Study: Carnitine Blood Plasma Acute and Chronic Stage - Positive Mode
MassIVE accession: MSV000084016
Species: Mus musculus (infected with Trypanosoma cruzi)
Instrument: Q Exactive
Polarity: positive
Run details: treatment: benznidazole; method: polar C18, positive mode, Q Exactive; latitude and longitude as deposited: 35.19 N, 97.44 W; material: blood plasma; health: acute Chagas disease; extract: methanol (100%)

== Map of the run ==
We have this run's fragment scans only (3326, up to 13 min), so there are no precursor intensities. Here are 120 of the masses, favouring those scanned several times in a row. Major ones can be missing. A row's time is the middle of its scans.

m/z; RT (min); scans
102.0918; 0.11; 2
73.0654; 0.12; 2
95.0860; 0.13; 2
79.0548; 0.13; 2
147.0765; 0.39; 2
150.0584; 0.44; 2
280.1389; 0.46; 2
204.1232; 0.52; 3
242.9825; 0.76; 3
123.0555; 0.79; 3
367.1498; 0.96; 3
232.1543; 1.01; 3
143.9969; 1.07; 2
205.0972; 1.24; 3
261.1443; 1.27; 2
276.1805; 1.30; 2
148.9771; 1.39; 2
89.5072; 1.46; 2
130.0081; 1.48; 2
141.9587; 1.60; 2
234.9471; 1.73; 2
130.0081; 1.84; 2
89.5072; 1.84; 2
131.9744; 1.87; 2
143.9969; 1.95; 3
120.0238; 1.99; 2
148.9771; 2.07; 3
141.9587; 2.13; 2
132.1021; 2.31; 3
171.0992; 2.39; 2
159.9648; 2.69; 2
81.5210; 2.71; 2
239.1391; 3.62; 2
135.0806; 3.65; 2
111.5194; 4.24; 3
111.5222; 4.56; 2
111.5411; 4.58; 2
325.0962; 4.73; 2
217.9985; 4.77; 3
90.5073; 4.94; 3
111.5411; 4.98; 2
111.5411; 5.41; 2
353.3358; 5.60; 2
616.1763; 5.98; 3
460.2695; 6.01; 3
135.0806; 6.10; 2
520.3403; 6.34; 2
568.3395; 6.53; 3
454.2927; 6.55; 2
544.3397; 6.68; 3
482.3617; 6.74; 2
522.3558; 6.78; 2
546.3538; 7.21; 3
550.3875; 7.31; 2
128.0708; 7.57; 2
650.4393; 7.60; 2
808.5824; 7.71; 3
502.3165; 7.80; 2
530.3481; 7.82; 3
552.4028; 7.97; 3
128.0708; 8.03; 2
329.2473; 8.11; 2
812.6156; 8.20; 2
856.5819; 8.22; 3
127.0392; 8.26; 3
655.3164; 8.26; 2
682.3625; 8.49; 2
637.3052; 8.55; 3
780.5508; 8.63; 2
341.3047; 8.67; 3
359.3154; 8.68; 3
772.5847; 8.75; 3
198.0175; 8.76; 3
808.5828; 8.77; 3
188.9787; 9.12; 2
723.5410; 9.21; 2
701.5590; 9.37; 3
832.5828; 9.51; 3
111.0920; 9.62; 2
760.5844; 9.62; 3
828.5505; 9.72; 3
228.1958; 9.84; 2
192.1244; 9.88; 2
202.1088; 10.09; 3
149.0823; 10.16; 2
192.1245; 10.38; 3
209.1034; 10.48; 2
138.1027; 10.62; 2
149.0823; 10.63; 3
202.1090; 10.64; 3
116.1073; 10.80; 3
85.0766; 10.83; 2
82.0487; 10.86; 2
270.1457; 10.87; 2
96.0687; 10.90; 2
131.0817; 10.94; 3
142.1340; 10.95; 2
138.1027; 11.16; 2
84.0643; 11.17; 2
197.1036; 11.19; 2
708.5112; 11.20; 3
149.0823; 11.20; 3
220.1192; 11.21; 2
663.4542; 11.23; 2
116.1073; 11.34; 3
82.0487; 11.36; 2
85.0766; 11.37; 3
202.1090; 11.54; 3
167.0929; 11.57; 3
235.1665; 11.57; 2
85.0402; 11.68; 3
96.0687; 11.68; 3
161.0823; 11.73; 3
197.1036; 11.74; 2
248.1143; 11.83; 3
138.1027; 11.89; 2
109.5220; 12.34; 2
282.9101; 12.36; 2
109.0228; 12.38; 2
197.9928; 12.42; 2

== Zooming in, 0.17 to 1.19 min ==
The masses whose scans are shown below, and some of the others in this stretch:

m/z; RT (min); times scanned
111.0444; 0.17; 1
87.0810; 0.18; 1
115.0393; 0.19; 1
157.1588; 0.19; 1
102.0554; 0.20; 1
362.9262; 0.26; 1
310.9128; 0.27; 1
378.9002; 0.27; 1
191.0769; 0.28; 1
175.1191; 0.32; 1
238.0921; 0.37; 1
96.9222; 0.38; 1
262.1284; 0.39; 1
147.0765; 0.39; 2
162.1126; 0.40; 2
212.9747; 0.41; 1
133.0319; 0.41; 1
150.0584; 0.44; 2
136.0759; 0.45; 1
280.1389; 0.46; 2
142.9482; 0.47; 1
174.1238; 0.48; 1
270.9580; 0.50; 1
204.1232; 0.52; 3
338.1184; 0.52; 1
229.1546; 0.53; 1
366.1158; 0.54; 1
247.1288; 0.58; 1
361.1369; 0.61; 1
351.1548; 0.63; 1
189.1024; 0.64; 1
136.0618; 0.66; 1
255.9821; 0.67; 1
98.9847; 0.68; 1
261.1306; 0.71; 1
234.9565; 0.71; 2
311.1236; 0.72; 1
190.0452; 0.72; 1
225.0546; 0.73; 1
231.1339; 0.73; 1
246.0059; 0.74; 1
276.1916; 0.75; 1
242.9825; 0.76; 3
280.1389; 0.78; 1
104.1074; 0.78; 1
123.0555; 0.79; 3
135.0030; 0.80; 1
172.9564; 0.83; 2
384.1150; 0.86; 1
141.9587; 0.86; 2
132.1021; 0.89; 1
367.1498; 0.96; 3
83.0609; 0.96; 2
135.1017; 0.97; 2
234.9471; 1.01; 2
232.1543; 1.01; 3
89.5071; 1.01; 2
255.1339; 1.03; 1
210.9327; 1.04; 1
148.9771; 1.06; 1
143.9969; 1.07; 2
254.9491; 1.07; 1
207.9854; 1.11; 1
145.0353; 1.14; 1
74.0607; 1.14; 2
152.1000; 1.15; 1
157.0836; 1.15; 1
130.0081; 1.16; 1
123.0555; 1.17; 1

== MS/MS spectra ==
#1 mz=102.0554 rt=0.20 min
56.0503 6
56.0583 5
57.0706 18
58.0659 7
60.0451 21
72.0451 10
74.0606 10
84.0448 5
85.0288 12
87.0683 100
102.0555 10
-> C4H8NO2+; most likely C4H7NO2 as [M+H]+. No structure assigned.

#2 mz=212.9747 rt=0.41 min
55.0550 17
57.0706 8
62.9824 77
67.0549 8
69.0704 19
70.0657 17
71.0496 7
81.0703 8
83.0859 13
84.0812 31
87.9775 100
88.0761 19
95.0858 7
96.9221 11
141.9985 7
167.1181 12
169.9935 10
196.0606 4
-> Not annotated.

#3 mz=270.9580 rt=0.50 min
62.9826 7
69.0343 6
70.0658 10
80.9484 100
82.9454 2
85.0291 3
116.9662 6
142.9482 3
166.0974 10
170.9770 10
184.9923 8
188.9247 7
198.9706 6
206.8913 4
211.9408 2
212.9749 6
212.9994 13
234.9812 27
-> Likely inorganic or metal-containing ion. (p = 0.80)

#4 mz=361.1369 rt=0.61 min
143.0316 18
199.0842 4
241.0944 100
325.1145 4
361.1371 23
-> C16H22N2NaO6+; most likely C16H22N2O6 as [M+Na]+. No structure assigned. (p = 0.95).
Candidates for C16H22N2O6 [M+Na]+, with the chance of each: O=CC(NCCc1c[nH]c2ccc(O)cc12)C(O)C(O)C(O)CO (in silico) (0.14) | OCC1OC(NCCc2c[nH]c3ccc(O)cc23)C(O)C(O)C1O (in silico) (0.03) | something else (0.83)
Peak assignments: m/z 361.1371 precursor | m/z 241.0944 C12H14N2NaO2+ (C4H8O4 lost) | m/z 199.0842 C10H12N2NaO+ (C6H10O5 lost) | m/z 143.0316 C4H8NaO4+

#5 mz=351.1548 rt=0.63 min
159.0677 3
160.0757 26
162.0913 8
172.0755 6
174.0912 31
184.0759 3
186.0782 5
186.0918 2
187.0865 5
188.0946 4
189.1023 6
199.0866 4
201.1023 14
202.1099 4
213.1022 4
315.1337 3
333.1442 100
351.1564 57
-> Tentative composition C17H23N2O6+. (p = 0.56).
Peak assignments: m/z 351.1564 precursor | m/z 333.1442 C17H21N2O5+ (H2O lost) | m/z 213.1022 C13H13N2O+ (C4H10O5 lost) | m/z 201.1023 C12H13N2O+ (C5H10O5 lost) | m/z 189.1023 C11H13N2O+ (C6H10O5 lost) | m/z 187.0865 C11H11N2O+ (C6H12O5 lost) | m/z 174.0912 C11H12NO+ (C6H11NO5 lost) | m/z 172.0755 C11H10NO+ (C6H13NO5 lost) | m/z 162.0913 C10H12NO+ (C7H11NO5 lost) | m/z 160.0757 C10H10NO+ (C7H13NO5 lost)

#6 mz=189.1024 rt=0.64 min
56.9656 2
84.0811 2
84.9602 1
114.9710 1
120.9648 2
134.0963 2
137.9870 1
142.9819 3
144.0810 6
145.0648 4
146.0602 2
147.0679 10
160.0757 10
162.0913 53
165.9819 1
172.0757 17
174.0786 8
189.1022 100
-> The ion is C11H13N2O+. (p = 1.00).
Peak assignments: m/z 189.1022 precursor | m/z 174.0786 C10H10N2O+• | m/z 172.0757 C11H10NO+ (NH3 lost) | m/z 162.0913 C10H12NO+ (HCN lost) | m/z 160.0757 C10H10NO+ (CH3N lost) | m/z 147.0679 C9H9NO+• | m/z 145.0648 C10H9O+ (CH4N2 lost) | m/z 144.0810 C10H10N+ (CH3NO lost) | m/z 134.0963 C9H12N+ (C2HNO lost)

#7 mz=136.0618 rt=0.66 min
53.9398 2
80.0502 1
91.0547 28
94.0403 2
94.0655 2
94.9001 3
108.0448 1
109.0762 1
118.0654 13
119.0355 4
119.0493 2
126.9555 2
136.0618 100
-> The ion is C5H6N5+.

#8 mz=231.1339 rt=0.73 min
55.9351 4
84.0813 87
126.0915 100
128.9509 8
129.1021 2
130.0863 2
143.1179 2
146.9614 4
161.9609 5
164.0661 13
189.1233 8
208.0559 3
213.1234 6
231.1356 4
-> Likely N,N'-Diacetyl-lysine, CC(=O)NCCCCC(NC(C)=O)C(=O)O (C10H18N2O4, [M+H]+). (p = 0.76). Class: Carboxylic acids and derivatives.
Candidates for C10H18N2O4 [M+H]+, with the chance of each: N,N'-Diacetyl-lysine, CC(=O)NCCCCC(NC(C)=O)C(=O)O (0.76) | something else (0.24)
Peak assignments: m/z 231.1356 precursor | m/z 213.1234 C10H17N2O3+ (H2O lost) | m/z 189.1233 C8H17N2O3+ (C2H2O lost) | m/z 126.0915 C7H12NO+ (C3H7NO3 lost) | m/z 84.0813 C5H10N+ (C5H9NO4 lost)

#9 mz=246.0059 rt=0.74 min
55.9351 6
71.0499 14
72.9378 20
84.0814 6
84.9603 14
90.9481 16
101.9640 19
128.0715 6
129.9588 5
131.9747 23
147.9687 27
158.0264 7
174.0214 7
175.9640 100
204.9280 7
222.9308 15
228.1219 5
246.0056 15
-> Likely inorganic or metal-containing ion. (p = 0.80)

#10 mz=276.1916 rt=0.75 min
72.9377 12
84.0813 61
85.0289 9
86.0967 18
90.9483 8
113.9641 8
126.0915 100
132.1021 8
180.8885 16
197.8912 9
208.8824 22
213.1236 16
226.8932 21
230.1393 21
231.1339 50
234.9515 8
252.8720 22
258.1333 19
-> The ion is C12H26N3O4+. (p = 0.93). Class: Carboxylic acids and derivatives.
Peak assignments: m/z 231.1339 C10H19N2O4+ (C2H7N lost) | m/z 230.1393 C11H20NO4+ (CH6N2 lost) | m/z 213.1236 C10H17N2O3+ | m/z 132.1021 C6H14NO2+ (C6H12N2O2 lost) | m/z 126.0915 C7H12NO+ (C5H14N2O3 lost) | m/z 86.0967 C5H12N+ (C7H14N2O4 lost) | m/z 85.0289 C4H5O2+ (C8H21N3O2 lost) | m/z 84.0813 C5H10N+ (C7H16N2O4 lost)

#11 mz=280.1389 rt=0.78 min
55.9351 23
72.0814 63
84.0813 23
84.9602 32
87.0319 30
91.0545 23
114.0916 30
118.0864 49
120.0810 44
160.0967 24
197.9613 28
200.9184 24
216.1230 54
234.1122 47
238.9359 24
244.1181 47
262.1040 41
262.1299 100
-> The ion is C11H22NO7+. (p = 0.93).
Candidates for C11H21NO7 [M+H]+, with the chance of each: N-(1-deoxy-fructopyranos-1-yl)-valine betaine, CC(C)C(NCC1(O)OCC(O)C(O)C1O)C(=O)O (0.08) | CC(C)C(NCC(=O)C(O)C(O)C(O)CO)C(=O)O (0.05) | Fructosyl valine, CC(C)C(NC1(CO)OC(CO)C(O)C1O)C(=O)O (0.04) | something else (0.83)
Peak assignments: m/z 262.1299 C11H20NO6+ (H2O lost) | m/z 244.1181 C11H18NO5+ (2 H2O lost) | m/z 216.1230 C10H18NO4+ (CH2O2 + H2O lost) | m/z 160.0967 C7H14NO3+ (C4H8O4 lost) | m/z 120.0810 C8H10N+ | m/z 118.0864 C5H12NO2+ (C6H10O5 lost) | m/z 114.0916 C6H12NO+ (C5H10O6 lost) | m/z 91.0545 C7H7+ | m/z 84.0813 C5H10N+ (C6H12O7 lost) | m/z 72.0814 C4H10N+

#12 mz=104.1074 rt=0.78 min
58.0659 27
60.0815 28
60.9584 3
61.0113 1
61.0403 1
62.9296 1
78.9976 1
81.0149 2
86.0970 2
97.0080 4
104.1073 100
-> The ion is C5H14NO+. (p = 0.98). Class: Organonitrogen compounds.
Peak assignments: m/z 104.1073 precursor | m/z 86.0970 C5H12N+ (H2O lost) | m/z 60.0815 C3H10N+ (C2H4O lost) | m/z 58.0659 C3H8N+ (C2H6O lost)

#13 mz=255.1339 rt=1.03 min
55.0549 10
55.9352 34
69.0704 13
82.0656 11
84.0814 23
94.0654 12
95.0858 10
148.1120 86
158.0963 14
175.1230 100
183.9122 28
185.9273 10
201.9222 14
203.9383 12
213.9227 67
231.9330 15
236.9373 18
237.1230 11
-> [M+H]+ of C12H18N2O4; a weak lead is pyrraline, NC(CCCCn1c(C=O)ccc1CO)C(=O)O or something close to it. (p = 0.58).
Candidates for C12H18N2O4 [M+H]+, with the chance of each: pyrraline, NC(CCCCn1c(C=O)ccc1CO)C(=O)O (0.44) | something else (0.56)
Peak assignments: m/z 237.1230 C12H17N2O3+ (H2O lost) | m/z 175.1230 C11H15N2+ (CH4O4 lost) | m/z 158.0963 C11H12N+ | m/z 148.1120 C10H14N+ (C2H5NO4 lost) | m/z 95.0858 C7H11+ (C5H8N2O4 lost) | m/z 94.0654 C6H8N+ (C6H11NO4 lost) | m/z 84.0814 C5H10N+ (C7H9NO4 lost) | m/z 82.0656 C5H8N+ (C7H11NO4 lost) | m/z 69.0704 C5H9+ (C7H10N2O4 lost) | m/z 55.0549 C4H7+

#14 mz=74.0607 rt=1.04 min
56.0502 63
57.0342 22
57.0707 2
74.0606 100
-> Tentative composition C3H8NO+. (p = 0.89).
Candidates for C3H7NO [M+H]+, with the chance of each: 2-aminoprop-2-en-1-ol, C=C(N)CO (0.15) | N-Methylacetamide, CNC(C)=O (0.11) | Propanamide, CCC(N)=O (0.09) | 3-aminoprop-2-en-1-ol, NC=CCO (0.08) | Aminoacetone, CC(=O)CN (0.07) | something else (0.50)
Peak assignments: m/z 74.0606 precursor | m/z 57.0342 C3H5O+ (NH3 lost) | m/z 56.0502 C3H6N+ (H2O lost)

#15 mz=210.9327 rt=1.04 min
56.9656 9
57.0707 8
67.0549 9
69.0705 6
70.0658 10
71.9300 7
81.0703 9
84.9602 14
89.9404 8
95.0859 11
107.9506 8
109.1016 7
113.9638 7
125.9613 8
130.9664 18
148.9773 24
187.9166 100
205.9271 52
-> Likely iron adduct ion: FeC7H2NO2Na+. (p = 0.90)

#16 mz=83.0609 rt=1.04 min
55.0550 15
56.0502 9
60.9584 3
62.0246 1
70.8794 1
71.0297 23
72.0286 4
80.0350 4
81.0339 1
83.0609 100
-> Losses from the precursor: HCN to 56.0502. By mass alone: 56.0502 C3H6N+, 55.0550 C4H7+.

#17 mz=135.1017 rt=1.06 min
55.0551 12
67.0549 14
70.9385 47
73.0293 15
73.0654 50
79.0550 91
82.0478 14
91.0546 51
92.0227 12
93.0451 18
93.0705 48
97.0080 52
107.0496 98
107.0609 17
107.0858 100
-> The ion is C6H15O3+.

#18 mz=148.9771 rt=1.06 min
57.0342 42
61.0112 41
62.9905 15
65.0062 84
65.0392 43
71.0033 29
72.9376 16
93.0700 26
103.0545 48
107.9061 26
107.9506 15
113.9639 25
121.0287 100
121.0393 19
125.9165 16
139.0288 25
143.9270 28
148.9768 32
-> Unknown.

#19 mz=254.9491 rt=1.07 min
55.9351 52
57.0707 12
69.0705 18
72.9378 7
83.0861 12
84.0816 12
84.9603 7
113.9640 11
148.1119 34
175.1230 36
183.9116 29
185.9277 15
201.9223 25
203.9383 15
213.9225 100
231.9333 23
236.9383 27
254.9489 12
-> Likely iron adduct ion: FeC4H9NO6S+. (p = 0.65)

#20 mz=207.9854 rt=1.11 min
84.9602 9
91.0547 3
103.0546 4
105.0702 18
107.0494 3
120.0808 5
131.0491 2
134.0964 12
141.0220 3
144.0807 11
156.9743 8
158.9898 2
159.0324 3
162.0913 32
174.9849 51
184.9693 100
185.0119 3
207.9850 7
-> Likely calcium adduct ion: CaC6H6N3OS+. (p = 0.56)

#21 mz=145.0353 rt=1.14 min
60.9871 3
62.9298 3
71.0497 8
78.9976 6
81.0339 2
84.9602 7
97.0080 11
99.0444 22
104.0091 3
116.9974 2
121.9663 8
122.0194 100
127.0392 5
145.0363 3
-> By mass alone: 99.0444 C5H7O2+.

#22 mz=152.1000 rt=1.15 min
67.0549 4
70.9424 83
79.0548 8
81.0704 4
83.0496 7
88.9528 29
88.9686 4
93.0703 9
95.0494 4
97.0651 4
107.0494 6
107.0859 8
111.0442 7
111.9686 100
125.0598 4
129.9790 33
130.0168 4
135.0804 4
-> Unassigned.

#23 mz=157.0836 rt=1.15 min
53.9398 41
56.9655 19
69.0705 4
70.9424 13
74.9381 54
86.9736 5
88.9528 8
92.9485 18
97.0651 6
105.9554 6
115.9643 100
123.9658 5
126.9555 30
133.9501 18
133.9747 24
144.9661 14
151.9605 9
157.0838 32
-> The ion is C6H14NaO3+. Another ion of the same compound would help confirm this. Some main peaks are unassigned, so the spectrum may be mixed.

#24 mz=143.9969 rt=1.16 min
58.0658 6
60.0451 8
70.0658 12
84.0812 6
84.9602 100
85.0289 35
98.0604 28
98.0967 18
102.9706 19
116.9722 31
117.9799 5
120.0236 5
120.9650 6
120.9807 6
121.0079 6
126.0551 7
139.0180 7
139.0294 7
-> Likely calcium adduct ion: CaC4H5N2Na+. This scan alone may not settle the call. (p = 0.78)

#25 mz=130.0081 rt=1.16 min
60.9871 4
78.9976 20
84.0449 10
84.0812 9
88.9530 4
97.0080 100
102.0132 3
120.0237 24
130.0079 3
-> Likely aluminium adduct ion: AlC3H5NO3+. (p = 0.52)

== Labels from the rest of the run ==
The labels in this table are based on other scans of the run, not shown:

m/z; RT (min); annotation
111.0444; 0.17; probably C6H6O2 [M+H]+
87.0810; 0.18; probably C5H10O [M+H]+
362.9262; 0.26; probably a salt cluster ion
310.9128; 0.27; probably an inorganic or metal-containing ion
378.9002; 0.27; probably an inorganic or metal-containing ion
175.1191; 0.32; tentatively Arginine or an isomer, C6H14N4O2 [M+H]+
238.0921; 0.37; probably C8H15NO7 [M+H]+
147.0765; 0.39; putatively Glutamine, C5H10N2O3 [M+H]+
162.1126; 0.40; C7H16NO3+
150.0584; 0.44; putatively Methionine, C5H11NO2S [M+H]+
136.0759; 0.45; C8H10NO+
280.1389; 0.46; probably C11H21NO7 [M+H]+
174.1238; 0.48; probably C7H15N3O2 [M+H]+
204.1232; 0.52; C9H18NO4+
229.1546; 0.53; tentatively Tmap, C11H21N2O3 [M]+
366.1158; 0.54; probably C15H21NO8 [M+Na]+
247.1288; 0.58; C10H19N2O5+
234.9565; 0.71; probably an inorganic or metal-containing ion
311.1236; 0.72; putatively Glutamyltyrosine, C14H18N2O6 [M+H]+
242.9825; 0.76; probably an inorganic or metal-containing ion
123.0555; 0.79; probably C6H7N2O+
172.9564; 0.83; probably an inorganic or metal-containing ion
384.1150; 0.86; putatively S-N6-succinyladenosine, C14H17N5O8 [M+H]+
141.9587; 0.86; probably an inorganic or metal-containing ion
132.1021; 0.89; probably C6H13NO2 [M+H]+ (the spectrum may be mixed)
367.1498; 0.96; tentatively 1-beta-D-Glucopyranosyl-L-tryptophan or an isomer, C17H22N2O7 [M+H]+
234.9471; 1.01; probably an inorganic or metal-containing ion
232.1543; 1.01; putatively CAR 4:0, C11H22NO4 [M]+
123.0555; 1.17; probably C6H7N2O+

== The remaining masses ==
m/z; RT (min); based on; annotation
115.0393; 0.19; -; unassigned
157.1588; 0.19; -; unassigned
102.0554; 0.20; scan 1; probably C4H7NO2 [M+H]+
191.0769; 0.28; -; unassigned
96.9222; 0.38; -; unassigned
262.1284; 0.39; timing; probably [M+H-H2O]+ of the molecule that gives 280.1389 (C11H21NO7)
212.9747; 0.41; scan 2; unassigned
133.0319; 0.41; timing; probably [M+H-NH3]+ of the molecule that gives 150.0584 (putatively Methionine)
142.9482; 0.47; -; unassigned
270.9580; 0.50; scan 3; probably an inorganic or metal-containing ion
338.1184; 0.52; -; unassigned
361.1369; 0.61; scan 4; probably C16H22N2O6 [M+Na]+
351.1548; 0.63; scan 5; tentatively C17H23N2O6+
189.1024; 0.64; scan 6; C11H13N2O+
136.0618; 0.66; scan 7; probably C5H6N5+
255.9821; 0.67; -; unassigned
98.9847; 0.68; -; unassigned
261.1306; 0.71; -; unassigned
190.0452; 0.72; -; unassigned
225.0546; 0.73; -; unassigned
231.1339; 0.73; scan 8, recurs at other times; likely N,N'-Diacetyl-lysine, C10H18N2O4 [M+H]+ (perhaps background, or a peak's tail)
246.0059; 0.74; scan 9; probably an inorganic or metal-containing ion
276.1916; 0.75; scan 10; C12H26N3O4+
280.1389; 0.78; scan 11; C11H22NO7+
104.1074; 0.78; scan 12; C5H14NO+
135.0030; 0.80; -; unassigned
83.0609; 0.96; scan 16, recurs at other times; unassigned (perhaps background, or a peak's tail)
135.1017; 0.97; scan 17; probably C6H15O3+
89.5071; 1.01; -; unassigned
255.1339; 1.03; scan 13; tentatively pyrraline or an isomer, C12H18N2O4 [M+H]+
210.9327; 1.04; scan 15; probably an iron adduct ion
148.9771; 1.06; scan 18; unassigned
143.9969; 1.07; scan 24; probably a calcium adduct ion
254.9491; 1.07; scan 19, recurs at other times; probably an iron adduct ion (perhaps background, or a peak's tail)
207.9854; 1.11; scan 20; probably a calcium adduct ion
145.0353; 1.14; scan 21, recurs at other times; unassigned (perhaps background, or a peak's tail)
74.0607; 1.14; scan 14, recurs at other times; tentatively C3H8NO+ (perhaps background, or a peak's tail)
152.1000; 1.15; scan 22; unassigned
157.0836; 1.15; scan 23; probably C6H14NaO3+ (the spectrum may be mixed)
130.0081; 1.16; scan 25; probably an aluminium adduct ion

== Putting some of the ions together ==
- At 0.44 min, 2 masses probably come from one molecule, putatively Methionine (C5H11NO2S): 150.0584 [M+H]+ and 133.0319 [M+H-NH3]+.
- At 0.46 min, 2 masses probably come from one molecule, C11H21NO7: 280.1389 [M+H]+ and 262.1284 [M+H-H2O]+.